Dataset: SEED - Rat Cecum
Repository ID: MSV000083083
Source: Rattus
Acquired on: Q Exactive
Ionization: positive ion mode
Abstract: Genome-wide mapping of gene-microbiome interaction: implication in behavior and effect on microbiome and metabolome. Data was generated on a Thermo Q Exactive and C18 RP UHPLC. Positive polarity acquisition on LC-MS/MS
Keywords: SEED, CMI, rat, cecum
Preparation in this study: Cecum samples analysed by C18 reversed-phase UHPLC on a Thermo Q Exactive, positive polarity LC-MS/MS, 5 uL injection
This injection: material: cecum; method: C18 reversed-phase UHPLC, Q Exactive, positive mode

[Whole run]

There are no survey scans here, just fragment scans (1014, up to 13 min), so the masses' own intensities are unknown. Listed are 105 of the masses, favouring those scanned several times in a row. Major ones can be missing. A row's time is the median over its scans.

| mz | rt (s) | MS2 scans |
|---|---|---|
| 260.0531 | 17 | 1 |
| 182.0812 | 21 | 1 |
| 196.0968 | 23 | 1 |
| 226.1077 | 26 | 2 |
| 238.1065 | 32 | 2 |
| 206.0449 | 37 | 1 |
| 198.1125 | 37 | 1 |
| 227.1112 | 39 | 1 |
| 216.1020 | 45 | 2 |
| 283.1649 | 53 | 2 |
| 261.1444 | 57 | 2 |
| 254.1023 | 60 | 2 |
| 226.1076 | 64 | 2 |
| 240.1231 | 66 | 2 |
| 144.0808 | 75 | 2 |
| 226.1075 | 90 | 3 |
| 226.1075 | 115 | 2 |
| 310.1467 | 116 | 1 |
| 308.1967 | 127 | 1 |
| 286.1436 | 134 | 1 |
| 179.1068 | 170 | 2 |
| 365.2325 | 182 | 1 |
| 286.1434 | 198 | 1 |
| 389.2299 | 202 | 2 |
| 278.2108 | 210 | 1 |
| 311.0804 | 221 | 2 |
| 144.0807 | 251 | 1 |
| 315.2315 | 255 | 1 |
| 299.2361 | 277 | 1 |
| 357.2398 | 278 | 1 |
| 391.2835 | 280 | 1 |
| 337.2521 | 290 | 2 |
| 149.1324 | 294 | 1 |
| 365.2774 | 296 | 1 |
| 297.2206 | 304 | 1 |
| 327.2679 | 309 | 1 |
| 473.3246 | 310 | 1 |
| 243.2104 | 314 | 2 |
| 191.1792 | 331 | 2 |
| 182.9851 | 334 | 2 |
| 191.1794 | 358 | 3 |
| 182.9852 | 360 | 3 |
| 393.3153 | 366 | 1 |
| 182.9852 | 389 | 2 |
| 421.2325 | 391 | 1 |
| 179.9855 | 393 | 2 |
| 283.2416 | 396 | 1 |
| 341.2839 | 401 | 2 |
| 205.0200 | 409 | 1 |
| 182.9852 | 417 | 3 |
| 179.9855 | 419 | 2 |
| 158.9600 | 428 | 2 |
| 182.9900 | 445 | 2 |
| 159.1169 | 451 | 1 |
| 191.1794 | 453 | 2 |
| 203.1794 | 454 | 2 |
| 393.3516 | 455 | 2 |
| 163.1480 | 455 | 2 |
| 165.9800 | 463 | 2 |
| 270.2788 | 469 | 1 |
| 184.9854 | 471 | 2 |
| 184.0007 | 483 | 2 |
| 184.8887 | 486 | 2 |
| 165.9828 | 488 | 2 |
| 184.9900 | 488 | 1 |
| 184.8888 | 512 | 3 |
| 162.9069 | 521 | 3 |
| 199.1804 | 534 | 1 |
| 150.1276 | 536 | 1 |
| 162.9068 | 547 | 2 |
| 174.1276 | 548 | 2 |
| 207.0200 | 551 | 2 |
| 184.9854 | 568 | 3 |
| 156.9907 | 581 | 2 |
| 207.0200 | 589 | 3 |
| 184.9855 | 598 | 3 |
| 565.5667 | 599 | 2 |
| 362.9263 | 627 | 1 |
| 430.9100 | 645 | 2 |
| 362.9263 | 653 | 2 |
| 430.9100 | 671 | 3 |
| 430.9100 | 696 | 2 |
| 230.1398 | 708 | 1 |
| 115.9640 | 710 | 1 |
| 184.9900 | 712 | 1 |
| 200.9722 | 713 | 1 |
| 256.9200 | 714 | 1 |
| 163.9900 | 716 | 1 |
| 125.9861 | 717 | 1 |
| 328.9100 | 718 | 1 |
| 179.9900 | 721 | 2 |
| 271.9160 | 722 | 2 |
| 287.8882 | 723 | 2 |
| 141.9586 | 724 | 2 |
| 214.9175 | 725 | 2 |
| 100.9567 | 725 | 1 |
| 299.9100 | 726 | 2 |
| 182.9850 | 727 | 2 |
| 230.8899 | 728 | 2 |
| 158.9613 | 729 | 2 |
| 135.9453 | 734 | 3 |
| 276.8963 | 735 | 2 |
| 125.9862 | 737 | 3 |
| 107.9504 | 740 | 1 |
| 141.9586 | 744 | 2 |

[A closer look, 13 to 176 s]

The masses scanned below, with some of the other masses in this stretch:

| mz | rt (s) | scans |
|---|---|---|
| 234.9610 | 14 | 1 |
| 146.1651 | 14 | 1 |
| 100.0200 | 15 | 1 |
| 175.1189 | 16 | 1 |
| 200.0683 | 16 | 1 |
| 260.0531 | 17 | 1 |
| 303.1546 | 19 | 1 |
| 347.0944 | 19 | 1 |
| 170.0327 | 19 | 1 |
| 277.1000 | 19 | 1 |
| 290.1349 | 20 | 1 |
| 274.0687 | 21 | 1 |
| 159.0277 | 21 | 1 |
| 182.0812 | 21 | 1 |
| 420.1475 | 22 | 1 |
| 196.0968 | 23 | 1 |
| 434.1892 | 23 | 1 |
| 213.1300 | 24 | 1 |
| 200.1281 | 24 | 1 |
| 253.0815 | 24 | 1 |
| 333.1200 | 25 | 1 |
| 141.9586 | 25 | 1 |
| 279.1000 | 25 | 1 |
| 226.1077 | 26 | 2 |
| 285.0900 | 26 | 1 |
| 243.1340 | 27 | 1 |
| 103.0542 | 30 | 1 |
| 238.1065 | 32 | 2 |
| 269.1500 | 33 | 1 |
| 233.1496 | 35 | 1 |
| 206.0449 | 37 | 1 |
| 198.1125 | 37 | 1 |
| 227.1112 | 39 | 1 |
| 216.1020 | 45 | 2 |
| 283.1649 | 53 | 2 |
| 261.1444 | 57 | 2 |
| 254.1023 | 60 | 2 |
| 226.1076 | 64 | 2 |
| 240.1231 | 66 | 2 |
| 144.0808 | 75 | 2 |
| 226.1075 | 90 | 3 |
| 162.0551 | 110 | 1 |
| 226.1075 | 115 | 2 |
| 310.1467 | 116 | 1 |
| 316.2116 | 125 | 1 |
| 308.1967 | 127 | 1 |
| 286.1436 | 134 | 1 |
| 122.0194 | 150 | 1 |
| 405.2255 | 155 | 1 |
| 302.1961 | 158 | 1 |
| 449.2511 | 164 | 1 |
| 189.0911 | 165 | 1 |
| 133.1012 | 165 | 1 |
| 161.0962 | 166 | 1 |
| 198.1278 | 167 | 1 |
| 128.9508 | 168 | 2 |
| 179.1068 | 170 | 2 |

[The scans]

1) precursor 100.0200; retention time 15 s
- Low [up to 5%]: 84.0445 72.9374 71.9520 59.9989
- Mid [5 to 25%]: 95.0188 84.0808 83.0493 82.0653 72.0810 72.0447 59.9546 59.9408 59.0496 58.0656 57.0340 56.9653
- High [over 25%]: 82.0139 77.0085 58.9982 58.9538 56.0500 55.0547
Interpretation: Unknown.

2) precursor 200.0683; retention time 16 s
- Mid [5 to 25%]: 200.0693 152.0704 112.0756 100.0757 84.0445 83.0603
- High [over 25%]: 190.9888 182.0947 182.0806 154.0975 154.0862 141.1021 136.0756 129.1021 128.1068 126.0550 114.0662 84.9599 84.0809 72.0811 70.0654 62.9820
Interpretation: Composition C7H15KNO3+; not identified further. This ion alone may not settle the call.

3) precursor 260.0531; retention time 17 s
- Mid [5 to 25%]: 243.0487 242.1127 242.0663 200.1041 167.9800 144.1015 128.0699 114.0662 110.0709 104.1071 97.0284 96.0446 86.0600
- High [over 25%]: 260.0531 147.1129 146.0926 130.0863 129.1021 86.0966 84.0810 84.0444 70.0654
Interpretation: Best ion formula, uncertain: C11H11NNaO5+. This ion alone may not settle the call.

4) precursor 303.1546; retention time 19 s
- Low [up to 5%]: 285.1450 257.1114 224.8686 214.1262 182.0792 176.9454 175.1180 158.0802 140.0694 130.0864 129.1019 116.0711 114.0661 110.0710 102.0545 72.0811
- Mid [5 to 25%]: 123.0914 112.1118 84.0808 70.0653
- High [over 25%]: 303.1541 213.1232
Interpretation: Best ion formula, uncertain: C13H23N2O6+. This ion alone may not settle the call.
Assigned peaks: 70.0653 = C4H8N+ | 72.0811 = C4H10N+ | 84.0808 = C5H10N+ | 112.1118 = C7H14N+ (C6H9NO6 lost) | 123.0914 = C7H11N2+ (C6H12O6 lost) | 130.0864 = C6H12NO2+ (C7H11NO4 lost) | 213.1232 = C10H17N2O3+ (C3H6O3 lost) | 285.1450 = C13H21N2O5+ (H2O lost) | 303.1541 = C13H23N2O6+ precursor

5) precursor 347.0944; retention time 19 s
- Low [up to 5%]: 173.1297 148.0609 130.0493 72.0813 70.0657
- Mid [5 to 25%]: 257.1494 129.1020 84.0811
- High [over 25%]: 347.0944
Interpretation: Low-mass fragments fit 129.1020 C6H13N2O+, 84.0811 C5H10N+, 72.0813 C4H10N+, 70.0657 C4H8N+.

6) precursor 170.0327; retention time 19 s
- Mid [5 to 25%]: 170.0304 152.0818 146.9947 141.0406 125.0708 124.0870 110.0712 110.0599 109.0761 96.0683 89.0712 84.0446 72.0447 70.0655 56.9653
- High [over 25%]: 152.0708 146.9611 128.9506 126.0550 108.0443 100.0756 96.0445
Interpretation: Reads as inorganic or metal-containing ion. A better scan would help confirm this.

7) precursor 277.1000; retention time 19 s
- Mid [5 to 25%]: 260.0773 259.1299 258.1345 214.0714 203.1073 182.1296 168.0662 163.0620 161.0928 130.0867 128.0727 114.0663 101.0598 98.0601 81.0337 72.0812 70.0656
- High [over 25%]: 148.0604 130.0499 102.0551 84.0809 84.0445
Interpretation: [M+H]+ of C10H16N2O7; a weak lead is .gamma.-Glutamyl-L-glutamic Acid, NC(CCC(=O)NC(CCC(=O)O)C(=O)O)C(=O)O or something close to it.
Assigned peaks: 70.0656 = C4H8N+ | 72.0812 = C4H10N+ | 81.0337 = C5H5O+ (C5H12N2O6 lost) | 84.0445 = C4H6NO+ (C6H11NO6 lost) | 84.0809 = C5H10N+ (C5H7NO7 lost) | 98.0601 = C5H8NO+ (C5H9NO6 lost) | 101.0598 = C5H9O2+ (C5H8N2O5 lost) | 102.0551 = C4H8NO2+ (C6H9NO5 lost) | 130.0499 = C5H8NO3+ (C5H9NO4 lost) | 130.0867 = C6H12NO2+ (C4H5NO5 lost) | 148.0604 = C5H10NO4+ (C5H7NO3 lost) | 161.0928 = C6H13N2O3+ (C4H4O4 lost) | 163.0620 = C9H9NO2+• | 168.0662 = C8H10NO3+ (C2H7NO4 lost) | 214.0714 = C9H12NO5+ (CH5NO2 lost) | 260.0773 = C10H14NO7+ (NH3 lost)

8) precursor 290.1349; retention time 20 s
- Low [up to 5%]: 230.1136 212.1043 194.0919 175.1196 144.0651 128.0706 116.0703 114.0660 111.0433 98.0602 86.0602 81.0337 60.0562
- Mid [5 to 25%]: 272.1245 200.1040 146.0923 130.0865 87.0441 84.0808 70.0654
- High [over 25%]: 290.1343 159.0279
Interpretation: Composition C11H20N3O6+; not identified further. A better scan would help confirm this.
Assigned peaks: 70.0654 = C4H8N+ | 81.0337 = C5H5O+ | 84.0808 = C5H10N+ | 86.0602 = C4H8NO+ | 87.0441 = C4H7O2+ | 98.0602 = C5H8NO+ (C6H12N2O5 lost) | 111.0433 = C6H7O2+ (C5H13N3O4 lost) | 114.0660 = C4H8N3O+ (C7H12O5 lost) | 116.0703 = C5H10NO2+ (C6H10N2O4 lost) | 128.0706 = C6H10NO2+ (C5H10N2O4 lost) | 130.0865 = C6H12NO2+ (C5H8N2O4 lost) | 144.0651 = C6H10NO3+ (C5H10N2O3 lost) | 146.0923 = C5H12N3O2+ (C6H8O4 lost) | 194.0919 = C9H12N3O2+ | 230.1136 = C9H16N3O4+ (C2H4O2 lost) | 272.1245 = C11H18N3O5+ (H2O lost) | 290.1343 = C11H20N3O6+ precursor

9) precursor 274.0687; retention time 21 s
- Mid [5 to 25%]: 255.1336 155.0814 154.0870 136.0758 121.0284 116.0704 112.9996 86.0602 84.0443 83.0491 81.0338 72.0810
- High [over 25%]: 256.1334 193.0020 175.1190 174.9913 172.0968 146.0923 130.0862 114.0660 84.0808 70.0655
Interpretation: Best ion formula, uncertain: C9H17KNO6+. This ion alone may not settle the call.
Assigned peaks: 70.0655 = C4H8N+ | 72.0810 = C4H10N+ | 81.0338 = C5H5O+ | 83.0491 = C5H7O+ (C4H10KNO5 lost) | 84.0443 = C4H6NO+ (C5H11KO5 lost) | 84.0808 = C5H10N+ (C4H7KO6 lost) | 86.0602 = C4H8NO+ (C5H9KO5 lost) | 112.9996 = C3H6KO2+ (C6H11NO4 lost) | 121.0284 = C7H5O2+ | 130.0862 = C6H12NO2+ (C3H5KO4 lost) | 136.0758 = C8H10NO+ | 154.0870 = C8H12NO2+ | 172.0968 = C8H14NO3+ (CH3KO3 lost)

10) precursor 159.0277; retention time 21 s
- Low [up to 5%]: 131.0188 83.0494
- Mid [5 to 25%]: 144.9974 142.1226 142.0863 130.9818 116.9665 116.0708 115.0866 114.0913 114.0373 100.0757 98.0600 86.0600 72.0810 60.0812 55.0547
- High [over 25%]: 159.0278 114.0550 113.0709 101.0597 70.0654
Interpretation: Best ion formula, uncertain: C5H4N4NaO+. Possibly formed in the source. Some main peaks are unassigned, so the spectrum may be mixed.

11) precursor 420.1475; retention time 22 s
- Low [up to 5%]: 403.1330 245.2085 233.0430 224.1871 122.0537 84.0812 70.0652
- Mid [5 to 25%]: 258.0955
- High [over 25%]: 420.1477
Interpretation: Best ion formula, uncertain: C15H27NNaO11+. A better scan would help confirm this.
Candidates for C15H27NO11 [M+Na]+, with the chance of each: COC1OC(CO)C(O)C(OC2OC(CO)C(O)C(O)C2O)C1NC(C)=O 0.12 | beta-Galp-(1->4)-GlcpNAc-OMe, COC1OC(CO)C(OC2OC(CO)C(O)C(O)C2O)C(O)C1NC(C)=O 0.08 | COCC1OC(O)C(NC(C)=O)C(OC2OC(CO)C(O)C(O)C2O)C1O 0.05 | C=C(N)COCC1OC(OC2(CO)OC(CO)C(O)C2O)C(O)C(O)C1O 0.04 | other 0.71
Assigned peaks: 70.0652 = C4H8N+ | 84.0812 = C5H10N+ | 258.0955 = C9H17NNaO6+ (C6H10O5 lost) | 420.1477 = C15H27NNaO11+ precursor

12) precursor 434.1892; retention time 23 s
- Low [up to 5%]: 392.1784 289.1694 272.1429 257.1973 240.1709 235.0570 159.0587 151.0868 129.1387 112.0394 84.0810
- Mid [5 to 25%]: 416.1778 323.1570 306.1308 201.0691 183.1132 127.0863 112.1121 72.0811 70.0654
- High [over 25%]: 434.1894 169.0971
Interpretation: C17H32N5O4S2+; most likely C17H31N5O4S2 as [M+H]+. No structure assigned.
Assigned peaks: 70.0654 = C4H8N+ | 72.0811 = C4H10N+ | 84.0810 = C5H10N+ | 112.0394 = C5H6NO2+ | 112.1121 = C7H14N+ | 127.0863 = C6H11N2O+ | 129.1387 = C7H17N2+ | 151.0868 = C8H11N2O+ | 159.0587 = C6H11N2OS+ | 169.0971 = C8H13N2O2+ | 183.1132 = C9H15N2O2+ | 240.1709 = C12H22N3O2+ (C5H10N2O2S2 lost) | 257.1973 = C12H25N4O2+ (C5H7NO2S2 lost) | 272.1429 = C12H22N3O2S+ (C5H10N2O2S lost) | 289.1694 = C12H25N4O2S+ (C5H7NO2S lost) | 306.1308 = C12H24N3O2S2+ (C5H8N2O2 lost) | 323.1570 = C12H27N4O2S2+ (C5H5NO2 lost) | 392.1784 = C15H30N5O3S2+ (C2H2O lost) | 416.1778 = C17H30N5O3S2+ (H2O lost) | 434.1894 = C17H32N5O4S2+ precursor

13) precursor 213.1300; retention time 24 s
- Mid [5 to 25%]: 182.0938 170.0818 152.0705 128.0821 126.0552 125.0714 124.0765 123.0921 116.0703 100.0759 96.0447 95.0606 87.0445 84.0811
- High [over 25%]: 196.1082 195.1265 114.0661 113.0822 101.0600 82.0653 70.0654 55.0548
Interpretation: Low-mass fragments fit 116.0703 C5H10NO2+.

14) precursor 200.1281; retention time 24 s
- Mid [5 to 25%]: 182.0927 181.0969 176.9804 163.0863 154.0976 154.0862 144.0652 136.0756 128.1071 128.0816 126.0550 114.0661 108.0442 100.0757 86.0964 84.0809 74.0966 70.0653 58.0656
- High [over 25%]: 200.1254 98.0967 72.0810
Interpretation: Losses from the precursor: C2H6O to 154.0862, C4H8 to 144.0652. Candidate ion formulas, none certain: C10H18NO3+ 0.53. If C10H18NO3+: fragment formulas: 154.0862 C8H12NO2+, 144.0652 C6H10NO3+, 136.0756 C8H10NO+, 128.1071 C7H14NO+, 126.0550 C6H8NO2+, 108.0442 C6H6NO+, 100.0757 C5H10NO+, 98.0967 C6H12N+, 86.0964 C5H12N+, 84.0809 C5H10N+, 74.0966 C4H12N+, 72.0810 C4H10N+, 70.0653 C4H8N+, 58.0656 C3H8N+.

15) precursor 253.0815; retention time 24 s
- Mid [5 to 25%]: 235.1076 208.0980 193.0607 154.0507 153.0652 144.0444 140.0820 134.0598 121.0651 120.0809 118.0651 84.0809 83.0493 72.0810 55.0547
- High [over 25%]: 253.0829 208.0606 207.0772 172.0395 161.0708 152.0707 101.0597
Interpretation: C11H13N2O5+; most likely C11H12N2O5 as [M+H]+. No structure assigned.
Candidates for C11H12N2O5 [M+H]+, with the chance of each: 2-[(2-aminobenzoyl)amino]butanedioic acid, Nc1ccccc1C(=O)NC(CC(=O)O)C(=O)O 0.10 | other 0.90
Assigned peaks: 55.0547 = C4H7+ (C7H6N2O5 lost) | 83.0493 = C5H7O+ (C6H6N2O4 lost) | 84.0809 = C5H10N+ (C6H3NO5 lost) | 101.0597 = C5H9O2+ (C6H4N2O3 lost) | 118.0651 = C8H8N+ (C3H5NO5 lost) | 120.0809 = C8H10N+ (C3H3NO5 lost) | 121.0651 = C8H9O+ (C3H4N2O4 lost) | 134.0598 = C8H8NO+ (C3H5NO4 lost) | 144.0444 = C9H6NO+ (C2H7NO4 lost) | 152.0707 = C8H10NO2+ (C3H3NO3 lost) | 153.0652 = C7H9N2O2+ (C4H4O3 lost) | 154.0507 = C7H8NO3+ (C4H5NO2 lost) | 161.0708 = C9H9N2O+ (C2H4O4 lost) | 172.0395 = C10H6NO2+ | 193.0607 = C9H9N2O3+ (C2H4O2 lost) | 207.0772 = C10H11N2O3+ (CH2O2 lost) | 208.0606 = C10H10NO4+ (CH3NO lost) | 253.0829 = C11H13N2O5+ precursor

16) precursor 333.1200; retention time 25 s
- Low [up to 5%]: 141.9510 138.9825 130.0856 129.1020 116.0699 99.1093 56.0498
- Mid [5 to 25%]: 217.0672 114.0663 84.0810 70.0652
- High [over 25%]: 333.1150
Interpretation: Low-mass fragments fit 129.1020 C6H13N2O+, 114.0663 C4H8N3O+, 84.0810 C5H10N+, 70.0652 C4H8N+, 56.0498 C3H6N+.

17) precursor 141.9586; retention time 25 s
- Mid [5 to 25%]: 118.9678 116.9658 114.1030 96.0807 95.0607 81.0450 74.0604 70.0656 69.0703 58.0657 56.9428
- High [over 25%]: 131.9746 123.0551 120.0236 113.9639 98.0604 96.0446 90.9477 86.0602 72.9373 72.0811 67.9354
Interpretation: Reads as iron adduct ion (FeC3H4NO2+). A better scan would help confirm this.

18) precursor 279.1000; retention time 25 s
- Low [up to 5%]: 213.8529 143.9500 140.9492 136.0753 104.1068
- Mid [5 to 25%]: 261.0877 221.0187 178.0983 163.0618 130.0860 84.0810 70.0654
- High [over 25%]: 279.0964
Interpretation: Low-mass fragments fit 136.0753 C8H10NO+, 130.0860 C6H12NO2+, 104.1068 C5H14NO+, 84.0810 C5H10N+, 70.0654 C4H8N+.

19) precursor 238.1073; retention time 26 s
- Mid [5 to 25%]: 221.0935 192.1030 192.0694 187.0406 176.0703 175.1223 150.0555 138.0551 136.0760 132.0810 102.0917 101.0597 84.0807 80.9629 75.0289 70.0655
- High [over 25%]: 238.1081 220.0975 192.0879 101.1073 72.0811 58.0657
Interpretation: C12H16NO4+; most likely C12H15NO4 as [M+H]+. No structure assigned.
Candidates for C12H15NO4 [M+H]+, with the chance of each: 4-(4-carboxybutylamino)benzoic acid, O=C(O)CCCCNc1ccc(C(=O)O)cc1 0.15 | other 0.85
Assigned peaks: 58.0657 = C3H8N+ (C9H8O4 lost) | 70.0655 = C4H8N+ (C8H8O4 lost) | 72.0811 = C4H10N+ (C8H6O4 lost) | 84.0807 = C5H10N+ (C7H6O4 lost) | 101.0597 = C5H9O2+ (C7H7NO2 lost) | 102.0917 = C5H12NO+ (C7H4O3 lost) | 132.0810 = C9H10N+ (C3H6O4 lost) | 136.0760 = C8H10NO+ (C4H6O3 lost) | 138.0551 = C7H8NO2+ (C5H8O2 lost) | 150.0555 = C8H8NO2+ (C4H8O2 lost) | 176.0703 = C10H10NO2+ (C2H6O2 lost) | 220.0975 = C12H14NO3+ (H2O lost) | 238.1081 = C12H16NO4+ precursor

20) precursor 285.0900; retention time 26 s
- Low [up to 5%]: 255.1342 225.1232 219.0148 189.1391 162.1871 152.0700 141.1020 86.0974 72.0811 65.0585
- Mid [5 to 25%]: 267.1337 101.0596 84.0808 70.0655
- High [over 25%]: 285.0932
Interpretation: Low-mass fragments fit 141.1020 C7H13N2O+, 101.0596 C5H9O2+, 84.0808 C5H10N+, 72.0811 C4H10N+, 70.0655 C4H8N+.

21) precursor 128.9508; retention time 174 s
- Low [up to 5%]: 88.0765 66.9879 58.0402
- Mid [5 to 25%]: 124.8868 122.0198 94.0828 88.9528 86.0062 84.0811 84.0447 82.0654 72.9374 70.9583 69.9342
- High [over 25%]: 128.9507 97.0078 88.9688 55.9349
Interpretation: Reads as inorganic or metal-containing ion.

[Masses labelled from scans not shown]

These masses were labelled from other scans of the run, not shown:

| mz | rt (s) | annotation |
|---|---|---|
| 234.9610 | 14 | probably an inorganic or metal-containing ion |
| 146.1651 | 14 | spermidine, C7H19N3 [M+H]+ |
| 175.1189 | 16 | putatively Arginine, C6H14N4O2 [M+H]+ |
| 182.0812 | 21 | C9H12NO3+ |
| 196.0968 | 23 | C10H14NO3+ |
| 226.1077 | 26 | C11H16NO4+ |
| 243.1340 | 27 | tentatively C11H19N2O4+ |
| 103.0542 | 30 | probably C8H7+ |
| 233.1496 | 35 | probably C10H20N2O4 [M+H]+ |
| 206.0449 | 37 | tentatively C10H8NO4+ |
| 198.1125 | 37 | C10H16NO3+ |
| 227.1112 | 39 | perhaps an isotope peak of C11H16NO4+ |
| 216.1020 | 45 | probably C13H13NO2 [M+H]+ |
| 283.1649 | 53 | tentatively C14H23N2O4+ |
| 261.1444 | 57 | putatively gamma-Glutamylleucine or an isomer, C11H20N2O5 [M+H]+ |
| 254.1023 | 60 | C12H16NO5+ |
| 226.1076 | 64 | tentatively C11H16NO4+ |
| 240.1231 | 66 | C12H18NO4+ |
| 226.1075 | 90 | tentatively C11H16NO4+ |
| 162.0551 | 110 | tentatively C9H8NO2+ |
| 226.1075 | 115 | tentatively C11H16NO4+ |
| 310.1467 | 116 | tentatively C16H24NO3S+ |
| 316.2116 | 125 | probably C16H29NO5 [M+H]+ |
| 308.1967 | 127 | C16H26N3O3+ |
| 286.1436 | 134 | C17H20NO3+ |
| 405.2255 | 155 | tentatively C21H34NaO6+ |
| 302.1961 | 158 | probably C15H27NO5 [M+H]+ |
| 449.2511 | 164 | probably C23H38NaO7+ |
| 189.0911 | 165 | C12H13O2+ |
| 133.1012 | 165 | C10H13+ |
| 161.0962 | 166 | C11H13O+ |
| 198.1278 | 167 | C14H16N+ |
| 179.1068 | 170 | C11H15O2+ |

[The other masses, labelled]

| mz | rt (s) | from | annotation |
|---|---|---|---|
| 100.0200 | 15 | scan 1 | unknown |
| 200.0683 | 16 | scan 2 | probably C7H15KNO3+ |
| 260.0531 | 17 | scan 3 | tentatively C11H11NNaO5+ |
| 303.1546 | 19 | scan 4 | tentatively C13H23N2O6+ |
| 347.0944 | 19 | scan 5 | unknown |
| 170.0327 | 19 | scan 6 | probably an inorganic or metal-containing ion |
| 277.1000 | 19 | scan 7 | tentatively .gamma.-Glutamyl-L-glutamic Acid or an isomer, C10H16N2O7 [M+H]+ |
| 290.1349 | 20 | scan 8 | probably C11H20N3O6+ |
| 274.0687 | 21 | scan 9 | tentatively C9H17KNO6+ |
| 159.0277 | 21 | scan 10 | tentatively C5H4N4NaO+ (the spectrum may be mixed) |
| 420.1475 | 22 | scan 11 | tentatively C15H27NNaO11+ |
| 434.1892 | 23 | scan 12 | probably C17H31N5O4S2 [M+H]+ |
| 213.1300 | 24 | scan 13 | unknown |
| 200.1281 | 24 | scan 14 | unknown |
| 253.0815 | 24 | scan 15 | probably C11H12N2O5 [M+H]+ |
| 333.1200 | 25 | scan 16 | unknown |
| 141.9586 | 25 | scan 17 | probably an iron adduct ion |
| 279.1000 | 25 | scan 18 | unknown |
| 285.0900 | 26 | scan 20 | unknown |
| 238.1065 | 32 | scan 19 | probably C12H15NO4 [M+H]+ |
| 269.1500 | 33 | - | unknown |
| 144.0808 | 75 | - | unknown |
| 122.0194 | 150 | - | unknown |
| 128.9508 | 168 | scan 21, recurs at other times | probably an inorganic or metal-containing ion (perhaps background, or a peak's tail) |